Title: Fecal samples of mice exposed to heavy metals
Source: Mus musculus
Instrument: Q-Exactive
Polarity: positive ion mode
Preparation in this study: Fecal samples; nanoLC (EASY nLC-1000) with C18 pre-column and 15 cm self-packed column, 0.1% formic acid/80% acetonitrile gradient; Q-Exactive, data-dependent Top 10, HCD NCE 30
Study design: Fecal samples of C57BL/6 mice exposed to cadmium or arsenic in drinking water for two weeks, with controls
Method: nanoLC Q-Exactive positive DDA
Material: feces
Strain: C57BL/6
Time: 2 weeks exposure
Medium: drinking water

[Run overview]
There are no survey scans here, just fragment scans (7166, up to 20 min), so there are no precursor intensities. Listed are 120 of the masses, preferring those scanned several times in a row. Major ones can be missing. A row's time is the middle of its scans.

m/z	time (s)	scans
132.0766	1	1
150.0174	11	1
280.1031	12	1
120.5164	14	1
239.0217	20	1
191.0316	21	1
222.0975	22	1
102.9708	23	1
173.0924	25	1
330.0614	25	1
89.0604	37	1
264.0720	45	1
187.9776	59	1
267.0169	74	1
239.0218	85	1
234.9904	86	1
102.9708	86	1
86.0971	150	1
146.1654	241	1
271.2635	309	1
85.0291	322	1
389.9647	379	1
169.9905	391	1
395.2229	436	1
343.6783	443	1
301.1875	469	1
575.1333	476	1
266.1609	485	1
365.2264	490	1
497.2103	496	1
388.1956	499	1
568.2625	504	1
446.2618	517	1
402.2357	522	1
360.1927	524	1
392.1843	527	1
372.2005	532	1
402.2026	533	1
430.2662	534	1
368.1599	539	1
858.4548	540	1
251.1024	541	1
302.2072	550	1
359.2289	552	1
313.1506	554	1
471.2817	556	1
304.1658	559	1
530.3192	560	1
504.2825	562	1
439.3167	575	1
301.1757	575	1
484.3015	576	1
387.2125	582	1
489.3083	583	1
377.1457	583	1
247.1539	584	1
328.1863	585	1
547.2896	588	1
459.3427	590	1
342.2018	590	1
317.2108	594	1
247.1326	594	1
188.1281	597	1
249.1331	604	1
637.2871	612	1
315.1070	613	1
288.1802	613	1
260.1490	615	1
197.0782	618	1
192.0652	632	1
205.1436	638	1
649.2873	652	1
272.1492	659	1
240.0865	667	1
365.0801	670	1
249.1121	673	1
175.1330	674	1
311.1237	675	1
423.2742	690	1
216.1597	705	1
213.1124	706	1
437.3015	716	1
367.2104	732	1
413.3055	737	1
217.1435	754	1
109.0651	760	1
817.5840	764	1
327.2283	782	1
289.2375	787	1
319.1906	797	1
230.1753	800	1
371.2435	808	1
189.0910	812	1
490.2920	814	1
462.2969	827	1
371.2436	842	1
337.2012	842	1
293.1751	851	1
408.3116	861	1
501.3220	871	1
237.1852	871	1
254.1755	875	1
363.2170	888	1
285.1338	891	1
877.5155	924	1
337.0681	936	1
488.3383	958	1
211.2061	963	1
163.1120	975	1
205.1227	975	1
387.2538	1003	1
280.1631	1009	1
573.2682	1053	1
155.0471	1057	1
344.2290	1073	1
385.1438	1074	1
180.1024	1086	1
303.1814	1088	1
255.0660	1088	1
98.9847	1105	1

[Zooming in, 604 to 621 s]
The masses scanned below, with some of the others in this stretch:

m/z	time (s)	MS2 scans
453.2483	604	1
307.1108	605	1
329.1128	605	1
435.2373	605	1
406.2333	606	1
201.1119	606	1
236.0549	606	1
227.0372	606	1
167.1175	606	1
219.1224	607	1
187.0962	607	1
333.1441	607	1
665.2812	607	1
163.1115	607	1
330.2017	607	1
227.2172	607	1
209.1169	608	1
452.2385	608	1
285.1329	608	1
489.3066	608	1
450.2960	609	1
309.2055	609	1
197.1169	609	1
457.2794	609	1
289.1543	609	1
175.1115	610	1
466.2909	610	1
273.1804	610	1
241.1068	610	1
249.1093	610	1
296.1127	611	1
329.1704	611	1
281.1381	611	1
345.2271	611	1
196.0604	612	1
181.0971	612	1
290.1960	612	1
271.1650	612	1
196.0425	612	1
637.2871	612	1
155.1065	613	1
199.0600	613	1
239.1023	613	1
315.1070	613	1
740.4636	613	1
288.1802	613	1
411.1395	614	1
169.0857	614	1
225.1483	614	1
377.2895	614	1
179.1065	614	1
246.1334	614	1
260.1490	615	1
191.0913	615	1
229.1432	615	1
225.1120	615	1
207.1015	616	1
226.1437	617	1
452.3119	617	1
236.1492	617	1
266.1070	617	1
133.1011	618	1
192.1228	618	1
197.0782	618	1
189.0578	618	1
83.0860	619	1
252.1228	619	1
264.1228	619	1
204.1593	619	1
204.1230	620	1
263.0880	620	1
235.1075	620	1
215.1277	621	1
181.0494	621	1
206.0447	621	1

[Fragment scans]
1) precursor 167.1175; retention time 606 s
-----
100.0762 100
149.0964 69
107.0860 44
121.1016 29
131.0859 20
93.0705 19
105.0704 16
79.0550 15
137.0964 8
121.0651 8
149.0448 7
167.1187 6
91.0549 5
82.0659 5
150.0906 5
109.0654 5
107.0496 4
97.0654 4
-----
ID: Ion formula probably C9H15N2O+.
Assigned peaks:
167.1187 precursor
121.0651 C8H9O+ (loss of CH6N2)
109.0654 C7H9O+ (loss of C2H6N2)
107.0860 C8H11+ (loss of CH4N2O)
105.0704 C8H9+ (loss of CH6N2O)
100.0762 C5H10NO+ (loss of C4H5N)
93.0705 C7H9+ (loss of C2H6N2O)
91.0549 C7H7+ (loss of C2H8N2O)
82.0659 C5H8N+ (loss of C4H7NO)
79.0550 C6H7+ (loss of C3H8N2O)

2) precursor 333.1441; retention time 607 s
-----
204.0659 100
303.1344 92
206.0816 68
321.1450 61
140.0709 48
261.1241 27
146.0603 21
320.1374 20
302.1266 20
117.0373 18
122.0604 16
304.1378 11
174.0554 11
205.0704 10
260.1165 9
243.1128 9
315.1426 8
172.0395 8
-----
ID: Formula candidates: C17H21N2O5+, score 0.34. Neutral losses: CH2O to 303.1344.

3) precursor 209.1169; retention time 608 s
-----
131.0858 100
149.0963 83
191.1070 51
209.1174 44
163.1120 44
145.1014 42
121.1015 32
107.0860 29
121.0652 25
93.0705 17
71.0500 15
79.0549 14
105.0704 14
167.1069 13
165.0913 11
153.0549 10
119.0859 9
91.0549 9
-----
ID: The ion is C12H17O3+.
Assigned peaks:
209.1174 precursor
191.1070 C12H15O2+ (loss of H2O)
167.1069 C10H15O2+ (loss of C2H2O)
165.0913 C10H13O2+ (loss of C2H4O)
163.1120 C11H15O+ (loss of CH2O2)
153.0549 C8H9O3+ (loss of C4H8)
149.0963 C10H13O+ (loss of C2H4O2)
145.1014 C11H13+ (loss of CH2O2 + H2O)
131.0858 C10H11+ (loss of C2H6O3)
121.1015 C9H13+ (loss of C3H4O3)
121.0652 C8H9O+ (loss of C4H8O2)
119.0859 C9H11+ (loss of C3H6O3)
107.0860 C8H11+ (loss of C4H6O3)
105.0704 C8H9+ (loss of C4H8O3)
93.0705 C7H9+ (loss of C5H8O3)
91.0549 C7H7+ (loss of C5H10O3)
79.0549 C6H7+ (loss of C6H10O3)
71.0500 C4H7O+ (loss of C8H10O2)

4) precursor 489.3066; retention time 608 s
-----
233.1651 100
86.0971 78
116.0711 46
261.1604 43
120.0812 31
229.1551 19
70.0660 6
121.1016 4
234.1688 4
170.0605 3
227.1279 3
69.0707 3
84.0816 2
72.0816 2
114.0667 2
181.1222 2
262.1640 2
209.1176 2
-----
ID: The ion is C26H41N4O5+.
Assigned peaks:
261.1604 C15H21N2O2+
233.1651 C14H21N2O+
229.1551 C11H21N2O3+
121.1016 C9H13+
120.0812 C8H10N+
116.0711 C5H10NO2+
86.0971 C5H12N+
70.0660 C4H8N+

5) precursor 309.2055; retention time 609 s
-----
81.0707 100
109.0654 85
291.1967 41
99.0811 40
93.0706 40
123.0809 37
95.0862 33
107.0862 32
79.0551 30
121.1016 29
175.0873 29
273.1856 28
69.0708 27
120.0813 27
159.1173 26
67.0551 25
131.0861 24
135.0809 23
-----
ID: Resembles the [M+H-H2O]+ spectrum of FA 18:3;O2 (m/z 293.2111); the precursor differs by +O. Ion formula C18H29O4+. The scaffold is a hypothesis.
Assigned peaks:
291.1967 C18H27O3+ (loss of H2O)
159.1173 C12H15+ (loss of C6H14O4)
135.0809 C9H11O+ (loss of C9H18O3)
131.0861 C10H11+ (loss of C8H18O4)
123.0809 C8H11O+ (loss of C10H18O3)
121.1016 C9H13+ (loss of C9H16O4)
109.0654 C7H9O+
107.0862 C8H11+
99.0811 C6H11O+
95.0862 C7H11+
93.0706 C7H9+
81.0707 C6H9+
79.0551 C6H7+
69.0708 C5H9+
67.0551 C5H7+

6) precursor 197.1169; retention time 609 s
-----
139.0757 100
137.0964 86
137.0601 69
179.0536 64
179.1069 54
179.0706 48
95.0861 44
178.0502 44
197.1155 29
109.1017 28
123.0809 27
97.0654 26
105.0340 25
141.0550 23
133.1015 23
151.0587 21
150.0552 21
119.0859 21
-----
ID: The ion is C11H17O3+.
Assigned peaks:
179.1069 C11H15O2+ (loss of H2O)
141.0550 C7H9O3+ (loss of C4H8)
139.0757 C8H11O2+ (loss of C3H6O)
137.0964 C9H13O+ (loss of C2H4O2)
137.0601 C8H9O2+ (loss of C3H8O)
133.1015 C10H13+ (loss of CH2O2 + H2O)
123.0809 C8H11O+ (loss of C3H6O2)
119.0859 C9H11+ (loss of C2H6O3)
109.1017 C8H13+ (loss of C3H4O3)
105.0340 C7H5O+
97.0654 C6H9O+ (loss of C5H8O2)
95.0861 C7H11+ (loss of C4H6O3)

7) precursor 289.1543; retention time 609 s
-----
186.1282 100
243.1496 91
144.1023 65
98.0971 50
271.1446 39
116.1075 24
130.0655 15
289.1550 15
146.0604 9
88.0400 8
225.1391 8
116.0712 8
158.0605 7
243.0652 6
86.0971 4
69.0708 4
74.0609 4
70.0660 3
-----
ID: Likely formula C16H20N2O3 ([M+H]+, ion C16H21N2O3+).
Assigned peaks:
289.1550 precursor
271.1446 C16H19N2O2+ (loss of H2O)
243.1496 C15H19N2O+ (loss of CH2O2)
225.1391 C15H17N2+ (loss of CH2O2 + H2O)
186.1282 C13H16N+ (loss of C3H5NO3)
158.0605 C10H8NO+ (loss of C6H13NO2)
146.0604 C9H8NO+ (loss of C7H13NO2)
144.1023 C7H14NO2+ (loss of C9H7NO)
130.0655 C9H8N+ (loss of C7H13NO3)
116.1075 C6H14NO+ (loss of C10H7NO2)
116.0712 C5H10NO2+ (loss of C11H11NO)
98.0971 C6H12N+ (loss of C10H9NO3)
88.0400 C3H6NO2+
86.0971 C5H12N+
69.0708 C5H9+
Candidates for C16H20N2O3 [M+H]+, with the chance of each:
CCC(C)C(NCC(=O)c1c[nH]c2ccccc12)C(=O)O (in silico): 15%
other: 85%

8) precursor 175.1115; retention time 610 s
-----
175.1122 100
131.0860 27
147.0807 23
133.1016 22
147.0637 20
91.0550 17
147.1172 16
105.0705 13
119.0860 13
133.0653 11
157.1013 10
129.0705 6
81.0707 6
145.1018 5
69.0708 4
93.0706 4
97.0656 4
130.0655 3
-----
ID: The ion is C12H15O+.
Assigned peaks:
175.1122 precursor
157.1013 C12H13+ (loss of H2O)
147.1172 C11H15+ (loss of CO)
147.0807 C10H11O+ (loss of C2H4)
145.1018 C11H13+ (loss of CH2O)
133.1016 C10H13+ (loss of C2H2O)
133.0653 C9H9O+ (loss of C3H6)
131.0860 C10H11+ (loss of C2H4O)
129.0705 C10H9+ (loss of C2H6O)
119.0860 C9H11+ (loss of C3H4O)
105.0705 C8H9+ (loss of C4H6O)
97.0656 C6H9O+ (loss of C6H6)
93.0706 C7H9+ (loss of C5H6O)
91.0550 C7H7+ (loss of C5H8O)
81.0707 C6H9+ (loss of C6H6O)
69.0708 C5H9+ (loss of C7H6O)

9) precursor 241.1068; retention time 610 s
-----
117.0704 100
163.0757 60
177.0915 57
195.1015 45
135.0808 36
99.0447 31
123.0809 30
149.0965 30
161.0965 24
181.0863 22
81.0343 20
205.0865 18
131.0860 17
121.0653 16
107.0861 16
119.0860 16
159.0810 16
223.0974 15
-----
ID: Likely formula C12H16O5 ([M+H]+, ion C12H17O5+).
Assigned peaks:
223.0974 C12H15O4+ (loss of H2O)
205.0865 C12H13O3+ (loss of 2 H2O)
195.1015 C11H15O3+ (loss of CH2O2)
181.0863 C10H13O3+ (loss of C2H4O2)
177.0915 C11H13O2+ (loss of CH2O2 + H2O)
163.0757 C10H11O2+ (loss of C2H6O3)
161.0965 C11H13O+ (loss of CH4O4)
159.0810 C11H11O+
149.0965 C10H13O+ (loss of C2H4O4)
135.0808 C9H11O+ (loss of C3H6O4)
131.0860 C10H11+ (loss of C2H6O5)
123.0809 C8H11O+ (loss of C4H6O4)
121.0653 C8H9O+ (loss of C4H8O4)
119.0860 C9H11+ (loss of C3H6O5)
117.0704 C9H9+ (loss of C3H8O5)
107.0861 C8H11+ (loss of C4H6O5)
99.0447 C5H7O2+ (loss of C7H10O3)
81.0343 C5H5O+ (loss of C7H12O4)
Candidates for C12H16O5 [M+H]+, with the chance of each:
2-carboxyethyl-5-furanpentanoic acid, O=C(O)CCCCc1ccc(CCC(=O)O)o1: 18%
3-methyl-5-carboxypropyl-2-furanpropanoic acid, Cc1cc(CCCC(=O)O)oc1CCC(=O)O: 4%
other: 78%

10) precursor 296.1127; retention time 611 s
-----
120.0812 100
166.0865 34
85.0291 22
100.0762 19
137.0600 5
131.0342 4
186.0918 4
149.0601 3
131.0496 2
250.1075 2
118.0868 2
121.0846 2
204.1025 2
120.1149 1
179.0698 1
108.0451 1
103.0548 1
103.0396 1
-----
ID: Likely formula C14H17NO6 ([M+H]+, ion C14H18NO6+).
Assigned peaks:
166.0865 C9H12NO2+ (loss of C5H6O4)
137.0600 C8H9O2+ (loss of C6H9NO4)
120.0812 C8H10N+ (loss of C6H8O6)
100.0762 C5H10NO+ (loss of C9H8O5)
85.0291 C4H5O2+
Candidates for C14H17NO6 [M+H]+, with the chance of each:
O=C(CCC(O)C(=O)O)NC(Cc1ccccc1)C(=O)O (in silico): 20%
2-[[(1R)-1-carboxy-2-phenylethyl]amino]pentanedioic acid, O=C(O)CCC(NC(Cc1ccccc1)C(=O)O)C(=O)O: 3%
other: 77%

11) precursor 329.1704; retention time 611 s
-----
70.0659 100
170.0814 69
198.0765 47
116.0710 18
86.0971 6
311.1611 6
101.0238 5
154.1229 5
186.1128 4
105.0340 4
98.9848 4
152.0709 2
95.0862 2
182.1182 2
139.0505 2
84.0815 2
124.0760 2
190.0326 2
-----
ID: Likely formula C15H24N2O6 ([M+H]+, ion C15H25N2O6+). Likely class: Carboxylic acids and derivatives.
Assigned peaks:
311.1611 C15H23N2O5+ (loss of H2O)
198.0765 C9H12NO4+ (loss of C6H13NO2)
186.1128 C9H16NO3+ (loss of C6H9NO3)
170.0814 C8H12NO3+ (loss of C7H13NO3)
154.1229 C9H16NO+ (loss of C6H9NO5)
116.0710 C5H10NO2+
101.0238 C4H5O3+
86.0971 C5H12N+
70.0659 C4H8N+

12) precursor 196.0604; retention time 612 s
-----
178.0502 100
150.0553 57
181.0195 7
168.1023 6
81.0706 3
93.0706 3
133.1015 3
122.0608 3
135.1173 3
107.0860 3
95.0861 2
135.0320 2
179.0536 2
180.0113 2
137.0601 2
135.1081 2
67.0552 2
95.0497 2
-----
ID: Likely formula C9H9NO4 ([M+H]+, ion C9H10NO4+).
Assigned peaks:
178.0502 C9H8NO3+ (loss of H2O)
150.0553 C8H8NO2+ (loss of CH2O2)
Candidates for C9H9NO4 [M+H]+, with the chance of each:
2-Hydroxy-7-methoxy-2H-1,4-benzoxazin-3(4H)-one, COc1ccc2c(c1)OC(O)C(=O)N2: 44%
other: 56%

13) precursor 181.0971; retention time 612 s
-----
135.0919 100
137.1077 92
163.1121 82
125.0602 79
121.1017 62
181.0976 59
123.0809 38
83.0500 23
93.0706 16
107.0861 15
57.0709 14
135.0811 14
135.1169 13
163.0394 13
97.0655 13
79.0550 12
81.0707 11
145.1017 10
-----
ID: The ion is C9H13N2O2+.
Assigned peaks:
181.0976 precursor
137.1077 C8H13N2+ (loss of CO2)
135.0919 C8H11N2+ (loss of CH2O2)
125.0602 C7H9O2+ (loss of C2H4N2)
123.0809 C8H11O+ (loss of CH2N2O)
107.0861 C8H11+ (loss of CH2N2O2)
97.0655 C6H9O+ (loss of C3H4N2O)
93.0706 C7H9+ (loss of C2H4N2O2)
83.0500 C5H7O+ (loss of C4H6N2O)
81.0707 C6H9+ (loss of C3H4N2O2)
79.0550 C6H7+ (loss of C3H6N2O2)
57.0709 C4H9+ (loss of C5H4N2O2)

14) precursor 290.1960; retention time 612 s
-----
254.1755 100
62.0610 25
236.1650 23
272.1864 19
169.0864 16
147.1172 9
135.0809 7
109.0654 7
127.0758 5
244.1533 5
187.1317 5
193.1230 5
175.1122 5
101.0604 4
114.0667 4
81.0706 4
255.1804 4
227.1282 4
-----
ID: Formula only (level 4): C14H27NO5, [M+H]+.
Assigned peaks:
272.1864 C14H26NO4+ (loss of H2O)
254.1755 C14H24NO3+ (loss of 2 H2O)
236.1650 C14H22NO2+ (loss of 3 H2O)
193.1230 C12H17O2+
175.1122 C12H15O+
147.1172 C11H15+
135.0809 C9H11O+
127.0758 C7H11O2+ (loss of C7H17NO3)
109.0654 C7H9O+
101.0604 C5H9O2+ (loss of C9H19NO3)
62.0610 C2H8NO+

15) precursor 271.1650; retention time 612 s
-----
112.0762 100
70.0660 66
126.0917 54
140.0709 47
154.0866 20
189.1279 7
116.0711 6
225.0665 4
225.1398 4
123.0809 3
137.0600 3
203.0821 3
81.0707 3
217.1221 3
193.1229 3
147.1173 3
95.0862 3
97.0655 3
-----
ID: Likely formula C13H22N2O4 ([M+H]+, ion C13H23N2O4+). Likely class: Carboxylic acids and derivatives.
Assigned peaks:
154.0866 C8H12NO2+ (loss of C5H11NO2)
140.0709 C7H10NO2+ (loss of C6H13NO2)
126.0917 C7H12NO+ (loss of C6H11NO3)
116.0711 C5H10NO2+ (loss of C8H13NO2)
112.0762 C6H10NO+ (loss of C7H13NO3)
70.0660 C4H8N+

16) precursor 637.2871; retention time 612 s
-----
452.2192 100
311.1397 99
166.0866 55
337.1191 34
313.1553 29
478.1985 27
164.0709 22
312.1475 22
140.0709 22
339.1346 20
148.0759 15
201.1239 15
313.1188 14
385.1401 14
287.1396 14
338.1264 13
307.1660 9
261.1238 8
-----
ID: Likely formula C33H40N4O9 ([M+H]+, ion C33H41N4O9+).
Assigned peaks:
478.1985 C26H28N3O6+ (loss of C7H13NO3)
452.2192 C25H30N3O5+ (loss of C8H11NO4)
385.1401 C20H21N2O6+
339.1346 C19H19N2O4+
338.1264 C16H20NO7+
337.1191 C19H17N2O4+
313.1553 C18H21N2O3+
313.1188 C17H17N2O4+
312.1475 C18H20N2O3+•
311.1397 C18H19N2O3+
307.1660 C16H23N2O4+
287.1396 C16H19N2O3+
261.1238 C14H17N2O3+
201.1239 C9H17N2O3+
166.0866 C9H12NO2+
164.0709 C9H10NO2+
148.0759 C9H10NO+
140.0709 C7H10NO2+
Candidates for C33H40N4O9 [M+H]+, with the chance of each:
CC1=C(CCC(=O)O)C(=Cc2[nH]c(CC3NC(=O)C(C(O)CO)=C3C)c(C)c2CCC(=O)O)N=C1C=C1NC(=O)C(C)=C1CCO (in silico): 6%
Cc1c(C=O)[nH]c(Cc2[nH]c3c(c2C)C(=O)C(C(=O)O)C3c2[nH]c(CC3NC(=O)C(CO)C3C)c(C)c2CCC(=O)O)c1CCO (in silico): 4%
other: 90%

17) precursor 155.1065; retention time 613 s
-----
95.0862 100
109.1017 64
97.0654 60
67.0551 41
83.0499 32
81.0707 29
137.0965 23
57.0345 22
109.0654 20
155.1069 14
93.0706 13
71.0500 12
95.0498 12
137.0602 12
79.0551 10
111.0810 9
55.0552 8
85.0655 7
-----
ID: The ion is C9H15O2+.
Assigned peaks:
155.1069 precursor
137.0965 C9H13O+ (loss of H2O)
111.0810 C7H11O+ (loss of C2H4O)
109.1017 C8H13+ (loss of CH2O2)
109.0654 C7H9O+ (loss of C2H6O)
97.0654 C6H9O+ (loss of C3H6O)
95.0862 C7H11+ (loss of C2H4O2)
95.0498 C6H7O+ (loss of C3H8O)
93.0706 C7H9+ (loss of C2H6O2)
85.0655 C5H9O+ (loss of C4H6O)
83.0499 C5H7O+ (loss of C4H8O)
81.0707 C6H9+ (loss of C3H6O2)
79.0551 C6H7+ (loss of C3H8O2)
71.0500 C4H7O+ (loss of C5H8O)
67.0551 C5H7+ (loss of C4H8O2)
57.0345 C3H5O+ (loss of C6H10O)
55.0552 C4H7+ (loss of C5H8O2)

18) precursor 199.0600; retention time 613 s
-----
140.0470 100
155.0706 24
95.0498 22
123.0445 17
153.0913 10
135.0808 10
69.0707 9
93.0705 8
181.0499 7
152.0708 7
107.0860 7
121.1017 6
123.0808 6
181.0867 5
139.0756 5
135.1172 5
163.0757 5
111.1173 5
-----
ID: Level 3: C9H10O5 | [M+H]+ | Syringic acid or isomer | COc1cc(C(=O)O)cc(OC)c1O.
Assigned peaks:
181.0499 C9H9O4+ (loss of H2O)
155.0706 C8H11O3+ (loss of CO2)
140.0470 C7H8O3+•
123.0445 C7H7O2+ (loss of C2H4O3)
95.0498 C6H7O+ (loss of C3H4O4)

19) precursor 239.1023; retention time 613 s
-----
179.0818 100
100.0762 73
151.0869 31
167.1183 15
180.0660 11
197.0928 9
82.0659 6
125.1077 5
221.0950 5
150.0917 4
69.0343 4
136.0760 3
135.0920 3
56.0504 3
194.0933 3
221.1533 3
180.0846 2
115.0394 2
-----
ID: Ion formula probably C11H15N2O4+.
Assigned peaks:
197.0928 C9H13N2O3+ (loss of C2H2O)
180.0660 C9H10NO3+ (loss of C2H5NO)
179.0818 C9H11N2O2+ (loss of C2H4O2)
167.1183 C9H15N2O+ (loss of C2O3)
151.0869 C8H11N2O+ (loss of C3H4O3)
125.1077 C7H13N2+ (loss of C4H2O4)
100.0762 C5H10NO+ (loss of C6H5NO3)
82.0659 C5H8N+ (loss of C6H7NO4)

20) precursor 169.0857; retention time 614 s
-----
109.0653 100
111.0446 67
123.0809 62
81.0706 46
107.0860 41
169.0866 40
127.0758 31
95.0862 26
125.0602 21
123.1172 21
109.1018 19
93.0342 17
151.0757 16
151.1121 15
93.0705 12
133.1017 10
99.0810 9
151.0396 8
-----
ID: The ion is C9H13O3+.
Assigned peaks:
169.0866 precursor
151.0757 C9H11O2+ (loss of H2O)
127.0758 C7H11O2+ (loss of C2H2O)
125.0602 C7H9O2+ (loss of C2H4O)
123.0809 C8H11O+ (loss of CH2O2)
111.0446 C6H7O2+ (loss of C3H6O)
109.0653 C7H9O+ (loss of C2H4O2)
107.0860 C8H11+ (loss of CH2O3)
99.0810 C6H11O+ (loss of C3H2O2)
95.0862 C7H11+ (loss of C2H2O3)
93.0705 C7H9+ (loss of C2H4O3)
93.0342 C6H5O+ (loss of C3H8O2)
81.0706 C6H9+ (loss of C3H4O3)

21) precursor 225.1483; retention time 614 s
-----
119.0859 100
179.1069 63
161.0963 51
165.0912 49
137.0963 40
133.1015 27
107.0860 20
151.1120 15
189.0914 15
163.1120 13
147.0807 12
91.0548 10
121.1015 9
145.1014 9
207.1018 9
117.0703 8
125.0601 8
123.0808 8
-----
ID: Likely formula C13H20O3 ([M+H]+, ion C13H21O3+).
Assigned peaks:
179.1069 C11H15O2+ (loss of C2H6O)
165.0912 C10H13O2+ (loss of C3H8O)
163.1120 C11H15O+ (loss of C2H6O2)
161.0963 C11H13O+
151.1120 C10H15O+ (loss of C3H6O2)
147.0807 C10H11O+
145.1014 C11H13+
137.0963 C9H13O+ (loss of C4H8O2)
133.1015 C10H13+ (loss of C3H8O3)
125.0601 C7H9O2+ (loss of C6H12O)
123.0808 C8H11O+ (loss of C5H10O2)
121.1015 C9H13+ (loss of C4H8O3)
119.0859 C9H11+ (loss of C4H10O3)
117.0703 C9H9+
107.0860 C8H11+ (loss of C5H10O3)
91.0548 C7H7+ (loss of C6H14O3)

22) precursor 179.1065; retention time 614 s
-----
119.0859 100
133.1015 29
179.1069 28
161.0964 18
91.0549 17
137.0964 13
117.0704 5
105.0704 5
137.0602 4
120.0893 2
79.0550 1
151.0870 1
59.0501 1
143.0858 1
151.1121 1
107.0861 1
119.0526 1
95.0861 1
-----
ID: Level 3: related to the [M+H-H2O]+ ion of 3-hydroxy-4,6-nonadienoic acid, CCC=CC=CC(O)CC(=O)O, with +C2H2 (+26.0157 Da). Ion formula C11H15O2+. Most simply C2H2 more (two carbons and a double bond), position undetermined. Treat the relationship as a lead only.
Assigned peaks:
179.1069 precursor
161.0964 C11H13O+ (loss of H2O)
143.0858 C11H11+ (loss of 2 H2O)
137.0964 C9H13O+ (loss of C2H2O)
137.0602 C8H9O2+ (loss of C3H6)
133.1015 C10H13+ (loss of CH2O2)
119.0859 C9H11+ (loss of C2H4O2)
117.0704 C9H9+ (loss of C2H6O2)
107.0861 C8H11+ (loss of C3H4O2)
105.0704 C8H9+ (loss of C3H6O2)
91.0549 C7H7+ (loss of C4H8O2)
79.0550 C6H7+ (loss of C5H8O2)

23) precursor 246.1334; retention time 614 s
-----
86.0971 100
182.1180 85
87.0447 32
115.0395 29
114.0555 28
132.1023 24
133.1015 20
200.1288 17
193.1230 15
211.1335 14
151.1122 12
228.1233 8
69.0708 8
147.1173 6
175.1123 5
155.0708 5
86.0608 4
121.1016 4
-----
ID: Level 3: related to the [M+H]+ ion of 2-(3-carboxypropanoylamino)-3-methylpentanoic acid, CCC(C)C(NC(=O)CCC(=O)O)C(=O)O, with +CH2 (+14.0157 Da). Ion C11H20NO5+, neutral C11H19NO5. The formula is firmer than the structure.
Assigned peaks:
228.1233 C11H18NO4+ (loss of H2O)
200.1288 C10H18NO3+ (loss of CH2O2)
182.1180 C10H16NO2+ (loss of CH2O2 + H2O)
132.1023 C6H14NO2+ (loss of C5H6O3)
115.0395 C5H7O3+ (loss of C6H13NO2)
114.0555 C5H8NO2+ (loss of C6H12O3)
87.0447 C4H7O2+ (loss of C7H13NO3)
86.0971 C5H12N+ (loss of C6H8O5)
86.0608 C4H8NO+ (loss of C7H12O4)
69.0708 C5H9+ (loss of C6H11NO5)

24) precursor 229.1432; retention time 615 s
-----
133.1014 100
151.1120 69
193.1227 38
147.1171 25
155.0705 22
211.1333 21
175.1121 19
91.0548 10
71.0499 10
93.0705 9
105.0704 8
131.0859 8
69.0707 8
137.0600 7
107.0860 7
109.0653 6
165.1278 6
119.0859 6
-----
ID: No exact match. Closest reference: 12-hydroxyjasmonic acid, O=C(O)CC1CCC(=O)C1CC=CCCO ([M+H]+ 227.1278), shifted by +2.0157 (+H2). So [M+H]+ of C12H20O4. The scaffold is a hypothesis.
Assigned peaks:
211.1333 C12H19O3+ (loss of H2O)
193.1227 C12H17O2+ (loss of 2 H2O)
175.1121 C12H15O+ (loss of 3 H2O)
165.1278 C11H17O+ (loss of CH2O2 + H2O)
155.0705 C8H11O3+ (loss of C4H10O)
151.1120 C10H15O+ (loss of C2H6O3)
147.1171 C11H15+
133.1014 C10H13+
131.0859 C10H11+
119.0859 C9H11+
109.0653 C7H9O+ (loss of C5H12O3)
107.0860 C8H11+ (loss of C4H10O4)
105.0704 C8H9+
93.0705 C7H9+ (loss of C5H12O4)
91.0548 C7H7+

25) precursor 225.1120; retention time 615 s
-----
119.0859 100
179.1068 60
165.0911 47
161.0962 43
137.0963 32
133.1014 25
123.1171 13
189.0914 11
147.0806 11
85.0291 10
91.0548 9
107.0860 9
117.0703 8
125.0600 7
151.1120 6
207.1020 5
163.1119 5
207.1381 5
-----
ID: The ion is C12H17O4+.
Assigned peaks:
207.1020 C12H15O3+ (loss of H2O)
189.0914 C12H13O2+ (loss of 2 H2O)
179.1068 C11H15O2+ (loss of CH2O2)
165.0911 C10H13O2+ (loss of C2H4O2)
163.1119 C11H15O+ (loss of CH2O3)
161.0962 C11H13O+ (loss of CH2O2 + H2O)
151.1120 C10H15O+ (loss of C2H2O3)
147.0806 C10H11O+ (loss of C2H6O3)
137.0963 C9H13O+ (loss of C3H4O3)
133.1014 C10H13+ (loss of C2H4O4)
125.0600 C7H9O2+ (loss of C5H8O2)
123.1171 C9H15+ (loss of C3H2O4)
119.0859 C9H11+ (loss of C3H6O4)
117.0703 C9H9+ (loss of C3H8O4)
107.0860 C8H11+ (loss of C4H6O4)
91.0548 C7H7+ (loss of C5H10O4)
85.0291 C4H5O2+ (loss of C8H12O2)

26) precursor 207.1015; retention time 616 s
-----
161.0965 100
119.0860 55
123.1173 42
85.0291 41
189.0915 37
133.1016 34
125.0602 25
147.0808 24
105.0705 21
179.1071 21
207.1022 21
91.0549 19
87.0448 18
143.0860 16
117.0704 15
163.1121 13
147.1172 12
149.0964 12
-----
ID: The ion is C12H15O3+.
Assigned peaks:
207.1022 precursor
189.0915 C12H13O2+ (loss of H2O)
179.1071 C11H15O2+ (loss of CO)
163.1121 C11H15O+ (loss of CO2)
161.0965 C11H13O+ (loss of CH2O2)
149.0964 C10H13O+ (loss of C2H2O2)
147.0808 C10H11O+ (loss of C2H4O2)
143.0860 C11H11+ (loss of CH2O2 + H2O)
133.1016 C10H13+ (loss of C2H2O3)
125.0602 C7H9O2+ (loss of C5H6O)
123.1173 C9H15+ (loss of C3O3)
119.0860 C9H11+ (loss of C3H4O3)
117.0704 C9H9+ (loss of C3H6O3)
105.0705 C8H9+ (loss of C4H6O3)
91.0549 C7H7+ (loss of C5H8O3)
87.0448 C4H7O2+ (loss of C8H8O)
85.0291 C4H5O2+ (loss of C8H10O)

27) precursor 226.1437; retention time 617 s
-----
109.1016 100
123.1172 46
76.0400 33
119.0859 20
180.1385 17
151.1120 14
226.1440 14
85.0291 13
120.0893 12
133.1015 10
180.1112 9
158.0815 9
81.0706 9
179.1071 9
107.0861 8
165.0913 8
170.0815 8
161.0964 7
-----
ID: The ion is C12H20NO3+.
Assigned peaks:
226.1440 precursor
180.1385 C11H18NO+ (loss of CH2O2)
179.1071 C11H15O2+ (loss of CH5NO)
170.0815 C8H12NO3+ (loss of C4H8)
165.0913 C10H13O2+ (loss of C2H7NO)
161.0964 C11H13O+
158.0815 C7H12NO3+ (loss of C5H8)
151.1120 C10H15O+ (loss of C2H5NO2)
133.1015 C10H13+ (loss of C2H7NO3)
123.1172 C9H15+ (loss of C3H5NO3)
119.0859 C9H11+ (loss of C3H9NO3)
109.1016 C8H13+ (loss of C4H7NO3)
107.0861 C8H11+ (loss of C4H9NO3)
85.0291 C4H5O2+ (loss of C8H15NO)
81.0706 C6H9+ (loss of C6H11NO3)
76.0400 C2H6NO2+ (loss of C10H14O)

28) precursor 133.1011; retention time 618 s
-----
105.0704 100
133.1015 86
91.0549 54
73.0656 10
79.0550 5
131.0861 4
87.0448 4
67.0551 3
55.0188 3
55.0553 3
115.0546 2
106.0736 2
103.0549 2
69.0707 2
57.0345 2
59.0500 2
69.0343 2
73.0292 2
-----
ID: The ion is C10H13+.
Assigned peaks:
133.1015 precursor
105.0704 C8H9+ (loss of C2H4)
91.0549 C7H7+ (loss of C3H6)
79.0550 C6H7+ (loss of C4H6)

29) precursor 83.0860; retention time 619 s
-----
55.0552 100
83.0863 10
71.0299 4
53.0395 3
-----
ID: The ion is C6H11+. Possibly formed in the source.
Assigned peaks:
83.0863 precursor
55.0552 C4H7+ (loss of C2H4)

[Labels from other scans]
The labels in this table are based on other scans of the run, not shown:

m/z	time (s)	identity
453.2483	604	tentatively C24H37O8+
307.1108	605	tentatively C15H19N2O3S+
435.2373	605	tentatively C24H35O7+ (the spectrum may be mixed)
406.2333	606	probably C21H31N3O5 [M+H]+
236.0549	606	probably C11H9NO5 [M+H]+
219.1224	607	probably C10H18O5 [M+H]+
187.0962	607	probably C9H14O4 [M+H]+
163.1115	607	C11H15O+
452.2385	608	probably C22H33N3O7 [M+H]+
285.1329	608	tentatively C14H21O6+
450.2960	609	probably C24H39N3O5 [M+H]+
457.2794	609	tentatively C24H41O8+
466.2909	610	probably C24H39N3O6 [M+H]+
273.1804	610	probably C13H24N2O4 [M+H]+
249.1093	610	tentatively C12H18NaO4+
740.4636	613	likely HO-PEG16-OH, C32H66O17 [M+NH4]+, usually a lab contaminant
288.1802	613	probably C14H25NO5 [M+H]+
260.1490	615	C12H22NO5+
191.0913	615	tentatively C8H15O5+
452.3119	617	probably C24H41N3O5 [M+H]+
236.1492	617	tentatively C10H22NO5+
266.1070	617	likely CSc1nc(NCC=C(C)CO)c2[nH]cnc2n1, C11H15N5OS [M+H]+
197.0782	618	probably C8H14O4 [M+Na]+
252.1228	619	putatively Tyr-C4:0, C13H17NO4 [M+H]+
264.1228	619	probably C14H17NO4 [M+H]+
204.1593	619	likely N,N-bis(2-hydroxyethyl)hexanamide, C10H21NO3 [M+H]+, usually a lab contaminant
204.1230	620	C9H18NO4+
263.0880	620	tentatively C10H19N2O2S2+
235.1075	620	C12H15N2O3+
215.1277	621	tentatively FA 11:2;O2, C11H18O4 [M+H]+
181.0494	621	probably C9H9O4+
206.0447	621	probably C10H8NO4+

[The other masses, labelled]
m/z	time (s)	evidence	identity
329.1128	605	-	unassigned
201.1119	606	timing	probably [M+H-H2O]+ of the molecule that gives 219.1224 (C10H18O5)
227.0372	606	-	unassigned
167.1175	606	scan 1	tentatively C9H15N2O+
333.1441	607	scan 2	unassigned
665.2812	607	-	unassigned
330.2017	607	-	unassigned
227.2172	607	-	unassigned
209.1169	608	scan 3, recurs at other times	C12H17O3+ (perhaps background, or a peak's tail)
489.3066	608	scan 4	C26H41N4O5+
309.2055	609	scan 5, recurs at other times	C18H29O4+ (perhaps background, or a peak's tail)
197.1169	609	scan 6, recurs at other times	C11H17O3+ (perhaps background, or a peak's tail)
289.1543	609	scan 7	probably C16H20N2O3 [M+H]+
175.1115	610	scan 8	C12H15O+
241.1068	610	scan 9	probably C12H16O5 [M+H]+
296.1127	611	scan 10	probably C14H17NO6 [M+H]+
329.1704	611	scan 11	probably C15H24N2O6 [M+H]+
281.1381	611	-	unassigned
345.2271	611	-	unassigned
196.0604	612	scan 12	probably C9H9NO4 [M+H]+
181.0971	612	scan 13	C9H13N2O2+
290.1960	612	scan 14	probably C14H27NO5 [M+H]+
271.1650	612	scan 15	probably C13H22N2O4 [M+H]+
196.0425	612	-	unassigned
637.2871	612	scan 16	probably C33H40N4O9 [M+H]+
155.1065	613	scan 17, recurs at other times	C9H15O2+ (perhaps background, or a peak's tail)
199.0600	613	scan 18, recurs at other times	tentatively Syringic acid or an isomer, C9H10O5 [M+H]+ (perhaps background, or a peak's tail)
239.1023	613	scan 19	tentatively C11H15N2O4+
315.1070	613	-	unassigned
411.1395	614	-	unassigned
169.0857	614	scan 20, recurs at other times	C9H13O3+ (perhaps background, or a peak's tail)
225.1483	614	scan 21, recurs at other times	probably C13H20O3 [M+H]+ (perhaps background, or a peak's tail)
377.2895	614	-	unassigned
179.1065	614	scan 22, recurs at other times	C11H15O2+ (perhaps background, or a peak's tail)
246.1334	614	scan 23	probably C11H19NO5 [M+H]+
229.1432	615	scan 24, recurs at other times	probably C12H20O4 [M+H]+ (perhaps background, or a peak's tail)
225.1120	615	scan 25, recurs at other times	C12H17O4+ (perhaps background, or a peak's tail)
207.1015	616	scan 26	C12H15O3+
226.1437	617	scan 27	C12H20NO3+
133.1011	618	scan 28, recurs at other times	C10H13+ (perhaps background, or a peak's tail)
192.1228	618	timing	probably [M+NH4]+ of the molecule that gives 197.0782 (C8H14O4)
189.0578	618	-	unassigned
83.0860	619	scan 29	C6H11+

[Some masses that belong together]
- At 607 s, 2 masses probably come from one molecule, C10H18O5: 219.1224 [M+H]+ and 201.1119 [M+H-H2O]+.
- At 618 s, 2 masses probably come from one molecule, C8H14O4: 197.0782 [M+Na]+ and 192.1228 [M+NH4]+.